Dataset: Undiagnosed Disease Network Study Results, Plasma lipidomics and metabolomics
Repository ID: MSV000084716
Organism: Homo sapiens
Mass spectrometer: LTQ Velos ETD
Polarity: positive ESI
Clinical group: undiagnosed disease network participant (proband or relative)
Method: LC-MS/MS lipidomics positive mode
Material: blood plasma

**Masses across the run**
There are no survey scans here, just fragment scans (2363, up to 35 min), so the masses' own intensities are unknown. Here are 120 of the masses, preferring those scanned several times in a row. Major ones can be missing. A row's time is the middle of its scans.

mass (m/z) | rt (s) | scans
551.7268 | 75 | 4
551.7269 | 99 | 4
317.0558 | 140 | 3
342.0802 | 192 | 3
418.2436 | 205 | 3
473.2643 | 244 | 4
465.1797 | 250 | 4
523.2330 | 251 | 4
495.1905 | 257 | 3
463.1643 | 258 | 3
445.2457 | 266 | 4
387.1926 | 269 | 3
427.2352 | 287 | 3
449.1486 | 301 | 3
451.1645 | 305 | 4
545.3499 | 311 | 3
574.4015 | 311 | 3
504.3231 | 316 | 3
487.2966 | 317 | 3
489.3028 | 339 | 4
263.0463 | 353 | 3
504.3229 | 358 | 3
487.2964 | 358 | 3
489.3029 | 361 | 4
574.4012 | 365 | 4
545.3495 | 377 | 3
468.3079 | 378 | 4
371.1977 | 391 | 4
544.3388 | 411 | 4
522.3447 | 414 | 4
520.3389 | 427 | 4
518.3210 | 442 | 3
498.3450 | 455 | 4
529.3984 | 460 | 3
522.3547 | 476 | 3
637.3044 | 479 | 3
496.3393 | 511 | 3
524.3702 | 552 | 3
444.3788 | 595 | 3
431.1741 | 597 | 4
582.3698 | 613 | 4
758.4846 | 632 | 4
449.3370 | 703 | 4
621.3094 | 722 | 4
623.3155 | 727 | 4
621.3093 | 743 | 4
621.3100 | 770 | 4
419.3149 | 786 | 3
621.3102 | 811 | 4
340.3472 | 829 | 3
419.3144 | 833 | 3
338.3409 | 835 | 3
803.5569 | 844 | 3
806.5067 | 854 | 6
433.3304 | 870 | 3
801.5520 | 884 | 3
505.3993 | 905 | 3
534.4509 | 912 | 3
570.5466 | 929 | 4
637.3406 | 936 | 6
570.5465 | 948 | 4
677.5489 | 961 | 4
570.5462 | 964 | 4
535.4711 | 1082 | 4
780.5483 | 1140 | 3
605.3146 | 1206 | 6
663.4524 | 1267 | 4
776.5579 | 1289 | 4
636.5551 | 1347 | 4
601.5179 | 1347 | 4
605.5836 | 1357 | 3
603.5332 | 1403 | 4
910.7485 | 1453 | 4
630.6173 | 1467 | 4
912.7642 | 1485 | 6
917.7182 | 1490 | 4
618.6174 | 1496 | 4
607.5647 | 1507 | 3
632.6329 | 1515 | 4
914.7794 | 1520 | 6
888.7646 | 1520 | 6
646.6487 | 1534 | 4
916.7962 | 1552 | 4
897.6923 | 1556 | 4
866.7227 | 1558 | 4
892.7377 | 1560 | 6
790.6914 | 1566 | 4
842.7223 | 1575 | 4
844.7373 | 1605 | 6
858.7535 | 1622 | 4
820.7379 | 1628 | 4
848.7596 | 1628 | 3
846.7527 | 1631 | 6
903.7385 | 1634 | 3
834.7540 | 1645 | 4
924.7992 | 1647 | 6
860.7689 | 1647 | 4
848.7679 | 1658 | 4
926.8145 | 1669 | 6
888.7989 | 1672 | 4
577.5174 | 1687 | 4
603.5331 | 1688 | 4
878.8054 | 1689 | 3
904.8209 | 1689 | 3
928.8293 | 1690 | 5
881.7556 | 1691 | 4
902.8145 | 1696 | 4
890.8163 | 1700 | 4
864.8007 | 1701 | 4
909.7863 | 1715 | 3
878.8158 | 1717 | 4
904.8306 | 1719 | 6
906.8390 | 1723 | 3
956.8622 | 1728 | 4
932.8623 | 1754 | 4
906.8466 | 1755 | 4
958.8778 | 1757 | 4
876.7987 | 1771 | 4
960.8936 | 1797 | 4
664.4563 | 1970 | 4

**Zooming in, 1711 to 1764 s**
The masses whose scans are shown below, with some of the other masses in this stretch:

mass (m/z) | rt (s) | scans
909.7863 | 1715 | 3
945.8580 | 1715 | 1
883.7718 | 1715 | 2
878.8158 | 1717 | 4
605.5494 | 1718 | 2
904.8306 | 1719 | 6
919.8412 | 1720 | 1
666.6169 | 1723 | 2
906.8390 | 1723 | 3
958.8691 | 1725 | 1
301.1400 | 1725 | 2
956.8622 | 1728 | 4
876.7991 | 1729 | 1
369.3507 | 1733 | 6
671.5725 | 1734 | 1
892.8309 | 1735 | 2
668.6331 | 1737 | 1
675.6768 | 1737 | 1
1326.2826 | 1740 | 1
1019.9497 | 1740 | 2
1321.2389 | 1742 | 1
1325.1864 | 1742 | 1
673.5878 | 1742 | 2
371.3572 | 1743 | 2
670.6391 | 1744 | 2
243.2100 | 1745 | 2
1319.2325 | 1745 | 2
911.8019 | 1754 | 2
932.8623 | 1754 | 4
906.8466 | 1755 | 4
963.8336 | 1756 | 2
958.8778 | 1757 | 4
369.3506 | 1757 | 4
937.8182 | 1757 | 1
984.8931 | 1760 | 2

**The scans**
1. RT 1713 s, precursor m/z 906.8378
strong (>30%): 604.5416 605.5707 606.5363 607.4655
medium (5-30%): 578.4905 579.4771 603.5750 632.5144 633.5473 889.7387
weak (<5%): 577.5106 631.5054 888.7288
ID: The ion is C57H110NO6+. The selected precursor is its M+2 isotope peak.

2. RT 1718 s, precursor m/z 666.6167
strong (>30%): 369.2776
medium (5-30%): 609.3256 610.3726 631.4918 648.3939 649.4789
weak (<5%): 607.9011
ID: Tentatively the lipid CE 18:2 (C45H76O2, [M+NH4]+). A better scan would help confirm this.
Peaks: 369.2776 = C25H37O2+

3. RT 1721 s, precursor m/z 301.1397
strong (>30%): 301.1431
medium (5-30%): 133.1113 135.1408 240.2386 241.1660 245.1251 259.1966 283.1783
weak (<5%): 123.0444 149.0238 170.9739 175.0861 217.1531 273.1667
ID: Small ions: 123.0444 C7H7O2+.

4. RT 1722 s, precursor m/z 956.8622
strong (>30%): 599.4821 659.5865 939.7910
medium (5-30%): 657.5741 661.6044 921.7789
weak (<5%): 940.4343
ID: The ion is C61H114NO6+. Some main peaks are unassigned, so the spectrum may be mixed.

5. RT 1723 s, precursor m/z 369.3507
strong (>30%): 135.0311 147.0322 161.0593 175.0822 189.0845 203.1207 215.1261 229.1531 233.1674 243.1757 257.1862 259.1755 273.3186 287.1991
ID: The ion is C27H45+. A better scan would help confirm this. Some main peaks are unassigned, so the spectrum may be mixed.

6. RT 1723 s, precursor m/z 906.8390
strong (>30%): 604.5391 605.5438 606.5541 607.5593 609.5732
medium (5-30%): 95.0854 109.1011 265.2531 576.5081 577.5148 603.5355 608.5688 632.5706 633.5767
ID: Ion formula probably C57H110NO6+. The selected precursor is its M+2 isotope peak.

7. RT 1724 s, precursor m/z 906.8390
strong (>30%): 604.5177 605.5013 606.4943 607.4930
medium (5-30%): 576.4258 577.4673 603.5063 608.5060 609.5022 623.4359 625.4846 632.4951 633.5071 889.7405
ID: Ion formula probably C57H110NO6+. The selected precursor is its M+2 isotope peak.

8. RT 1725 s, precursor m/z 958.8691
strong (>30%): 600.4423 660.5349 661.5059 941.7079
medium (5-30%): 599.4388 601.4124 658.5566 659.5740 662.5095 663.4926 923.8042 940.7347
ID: Ion formula probably C61H114NO6+. The selected precursor is its M+2 isotope peak.

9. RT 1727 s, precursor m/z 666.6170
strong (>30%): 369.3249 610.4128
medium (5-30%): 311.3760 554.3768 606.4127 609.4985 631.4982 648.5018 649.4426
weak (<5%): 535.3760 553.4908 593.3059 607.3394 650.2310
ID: Ion formula probably C45H80NO2+. A better scan would help confirm this. Some main peaks are unassigned, so the spectrum may be mixed.

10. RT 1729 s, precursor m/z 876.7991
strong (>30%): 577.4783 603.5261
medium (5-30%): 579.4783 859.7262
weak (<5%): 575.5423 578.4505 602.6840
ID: The ion is C55H106NO6+. A better scan would help confirm this.

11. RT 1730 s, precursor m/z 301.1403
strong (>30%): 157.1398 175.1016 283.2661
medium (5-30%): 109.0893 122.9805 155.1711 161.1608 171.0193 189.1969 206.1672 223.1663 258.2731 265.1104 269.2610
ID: Ion formula probably C16H22NaO4+. A better scan would help confirm this.

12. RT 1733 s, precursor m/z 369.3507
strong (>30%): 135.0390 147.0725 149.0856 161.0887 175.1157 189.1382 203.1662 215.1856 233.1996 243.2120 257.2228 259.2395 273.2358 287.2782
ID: Ion formula probably C27H45+. Some main peaks are unassigned, so the spectrum may be mixed.

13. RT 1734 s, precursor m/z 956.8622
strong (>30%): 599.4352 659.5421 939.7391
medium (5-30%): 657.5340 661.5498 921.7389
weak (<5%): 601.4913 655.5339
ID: Ion formula probably C61H114NO6+. Some main peaks are unassigned, so the spectrum may be mixed.

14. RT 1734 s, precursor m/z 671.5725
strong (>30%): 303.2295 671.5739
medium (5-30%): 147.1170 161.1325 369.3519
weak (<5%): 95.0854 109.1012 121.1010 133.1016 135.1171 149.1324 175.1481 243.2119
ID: Tentatively the lipid CE 18:2 (C45H76O2, [M+Na]+).
Peaks: 135.1171 = C10H15+; 147.1170 = C11H15+; 161.1325 = C12H17+; 303.2295 = C18H32NaO2+; 369.3519 = C27H45+; 671.5739 = C45H76NaO2+ precursor

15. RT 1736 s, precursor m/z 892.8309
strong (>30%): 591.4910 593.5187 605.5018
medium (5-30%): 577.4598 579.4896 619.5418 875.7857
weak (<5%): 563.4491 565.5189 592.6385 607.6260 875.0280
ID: The ion is C56H110NO6+. Some main peaks are unassigned, so the spectrum may be mixed.

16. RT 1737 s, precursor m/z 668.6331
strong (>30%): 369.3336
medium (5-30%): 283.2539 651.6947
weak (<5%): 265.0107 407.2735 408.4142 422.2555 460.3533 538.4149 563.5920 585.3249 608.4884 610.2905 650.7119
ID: The ion is C45H82NO2+. A better scan would help confirm this. Some main peaks are unassigned, so the spectrum may be mixed.

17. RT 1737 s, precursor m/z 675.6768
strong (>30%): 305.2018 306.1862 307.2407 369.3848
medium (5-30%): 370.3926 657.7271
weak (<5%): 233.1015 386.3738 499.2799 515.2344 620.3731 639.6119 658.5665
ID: Tentative formulas, best first: C44H87N2O2+ 0.35.

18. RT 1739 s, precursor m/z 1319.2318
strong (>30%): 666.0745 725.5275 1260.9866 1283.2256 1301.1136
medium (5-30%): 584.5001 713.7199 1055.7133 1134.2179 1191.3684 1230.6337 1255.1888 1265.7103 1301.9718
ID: The ion is C90H160NO4+. Another ion of the same compound would help confirm this.

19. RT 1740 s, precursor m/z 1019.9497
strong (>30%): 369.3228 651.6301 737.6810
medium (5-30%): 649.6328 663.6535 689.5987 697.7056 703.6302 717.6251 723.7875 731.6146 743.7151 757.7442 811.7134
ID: Ion formula probably C72H123O2+. A better scan would help confirm this. Some main peaks are unassigned, so the spectrum may be mixed.

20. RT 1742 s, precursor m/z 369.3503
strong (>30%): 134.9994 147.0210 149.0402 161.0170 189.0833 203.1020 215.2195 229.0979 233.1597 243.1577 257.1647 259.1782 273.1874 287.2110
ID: The ion is C27H45+. A better scan would help confirm this. Some main peaks are unassigned, so the spectrum may be mixed.

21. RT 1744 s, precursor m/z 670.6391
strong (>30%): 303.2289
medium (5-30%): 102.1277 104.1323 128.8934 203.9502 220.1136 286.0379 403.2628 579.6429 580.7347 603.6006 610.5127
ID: Ion formula probably C45H82NO2+. The selected precursor is its M+2 isotope peak.

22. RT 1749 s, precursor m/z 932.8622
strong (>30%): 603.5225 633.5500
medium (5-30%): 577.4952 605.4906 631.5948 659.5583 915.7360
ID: The ion is C59H114NO6+. A better scan would help confirm this.

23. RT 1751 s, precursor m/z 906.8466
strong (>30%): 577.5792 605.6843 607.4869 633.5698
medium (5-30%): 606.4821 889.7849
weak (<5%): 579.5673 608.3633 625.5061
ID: Ion formula probably C57H112NO6+.
Peaks: 633.5698 = C40H75NO4+•

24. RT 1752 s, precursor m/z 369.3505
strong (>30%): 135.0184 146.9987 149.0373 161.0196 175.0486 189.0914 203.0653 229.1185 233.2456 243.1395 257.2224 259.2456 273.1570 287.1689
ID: The ion is C27H45+. A better scan would help confirm this. Some main peaks are unassigned, so the spectrum may be mixed.

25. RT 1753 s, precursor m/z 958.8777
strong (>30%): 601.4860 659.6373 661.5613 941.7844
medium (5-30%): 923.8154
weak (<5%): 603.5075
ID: Ion formula probably C61H116NO6+.

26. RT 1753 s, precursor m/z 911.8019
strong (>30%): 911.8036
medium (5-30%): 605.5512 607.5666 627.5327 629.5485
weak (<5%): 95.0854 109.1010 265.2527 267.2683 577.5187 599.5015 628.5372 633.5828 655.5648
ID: Likely formula C57H108O6 ([M+Na]+, ion C57H108NaO6+). Class: Glycerolipids.
Peaks: 95.0854 = C7H11+; 109.1010 = C8H13+; 265.2527 = C18H33O+; 267.2683 = C18H35O+; 599.5015 = C37H68NaO4+; 605.5512 = C39H73O4+; 607.5666 = C39H75O4+; 627.5327 = C39H72NaO4+; 633.5828 = C41H77O4+; 655.5648 = C41H76NaO4+; 911.8036 = C57H108NaO6+ precursor

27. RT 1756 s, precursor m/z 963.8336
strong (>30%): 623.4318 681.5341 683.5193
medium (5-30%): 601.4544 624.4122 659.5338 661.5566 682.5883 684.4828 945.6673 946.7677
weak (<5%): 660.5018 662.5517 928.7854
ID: The ion is C61H112NaO6+. A better scan would help confirm this.

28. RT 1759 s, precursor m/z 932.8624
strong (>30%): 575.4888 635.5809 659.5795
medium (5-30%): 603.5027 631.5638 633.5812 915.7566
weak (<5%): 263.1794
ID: The ion is C59H114NO6+.

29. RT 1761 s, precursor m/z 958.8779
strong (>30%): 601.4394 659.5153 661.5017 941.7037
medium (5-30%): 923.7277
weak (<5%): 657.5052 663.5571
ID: Ion formula probably C61H116NO6+. Some main peaks are unassigned, so the spectrum may be mixed.

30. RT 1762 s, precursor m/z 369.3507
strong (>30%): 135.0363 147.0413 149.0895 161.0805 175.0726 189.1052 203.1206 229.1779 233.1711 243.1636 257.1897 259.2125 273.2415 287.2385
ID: The ion is C27H45+. A better scan would help confirm this. Some main peaks are unassigned, so the spectrum may be mixed.

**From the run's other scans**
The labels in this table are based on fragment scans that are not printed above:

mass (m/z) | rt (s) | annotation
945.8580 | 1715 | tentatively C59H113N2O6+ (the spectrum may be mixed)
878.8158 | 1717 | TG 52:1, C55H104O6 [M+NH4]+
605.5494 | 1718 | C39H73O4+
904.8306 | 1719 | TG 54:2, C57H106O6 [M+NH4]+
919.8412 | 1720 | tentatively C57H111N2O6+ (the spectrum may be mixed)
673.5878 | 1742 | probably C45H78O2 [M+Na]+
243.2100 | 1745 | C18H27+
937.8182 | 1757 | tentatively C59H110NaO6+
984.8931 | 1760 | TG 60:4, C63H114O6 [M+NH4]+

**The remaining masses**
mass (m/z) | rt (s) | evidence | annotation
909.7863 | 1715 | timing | probably [M+Na]+ of the molecule that gives 904.8306 (TG 54:2)
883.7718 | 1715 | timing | probably [M+Na]+ of the molecule that gives 878.8158 (TG 52:1)
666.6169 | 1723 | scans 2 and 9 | tentatively CE 18:2, C45H76O2 [M+NH4]+
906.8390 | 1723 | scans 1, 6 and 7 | perhaps an isotope peak of C57H110NO6+
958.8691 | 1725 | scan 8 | perhaps an isotope peak of C61H114NO6+
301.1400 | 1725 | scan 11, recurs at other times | tentatively C16H22NaO4+ (perhaps background, or a peak's tail)
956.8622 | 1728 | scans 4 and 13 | probably C61H114NO6+ (the spectrum may be mixed)
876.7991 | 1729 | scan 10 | probably C55H106NO6+
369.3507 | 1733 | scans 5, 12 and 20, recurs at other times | probably C27H45+ (the spectrum may be mixed) (perhaps background, or a peak's tail)
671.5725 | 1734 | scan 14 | tentatively CE 18:2, C45H76O2 [M+Na]+
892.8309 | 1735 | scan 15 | probably C56H110NO6+ (the spectrum may be mixed)
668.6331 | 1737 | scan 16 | probably C45H82NO2+ (the spectrum may be mixed)
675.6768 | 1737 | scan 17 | unlabelled
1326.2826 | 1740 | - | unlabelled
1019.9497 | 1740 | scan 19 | tentatively C72H123O2+ (the spectrum may be mixed)
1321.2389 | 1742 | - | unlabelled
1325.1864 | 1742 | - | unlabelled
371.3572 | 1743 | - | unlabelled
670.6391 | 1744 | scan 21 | perhaps an isotope peak of C45H82NO2+
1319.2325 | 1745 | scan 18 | probably C90H160NO4+
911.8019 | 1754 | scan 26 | probably C57H108O6 [M+Na]+
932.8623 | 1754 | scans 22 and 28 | probably C59H114NO6+
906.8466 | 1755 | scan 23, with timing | probably [M+NH4]+ of the molecule that gives 911.8019 (C57H108O6)
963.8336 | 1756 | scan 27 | probably C61H112NaO6+
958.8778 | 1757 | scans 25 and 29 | tentatively C61H116NO6+
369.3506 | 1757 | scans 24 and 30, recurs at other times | probably C27H45+ (the spectrum may be mixed) (perhaps background, or a peak's tail)

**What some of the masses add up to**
- At 1717 s, 2 masses probably come from one molecule, TG 52:1 (C55H104O6): 878.8158 [M+NH4]+ and 883.7718 [M+Na]+.
- At 1719 s, 2 masses probably come from one molecule, TG 54:2 (C57H106O6): 904.8306 [M+NH4]+ and 909.7863 [M+Na]+.
- At 1754 s, 2 masses probably come from one molecule, C57H108O6: 911.8019 [M+Na]+ and 906.8466 [M+NH4]+.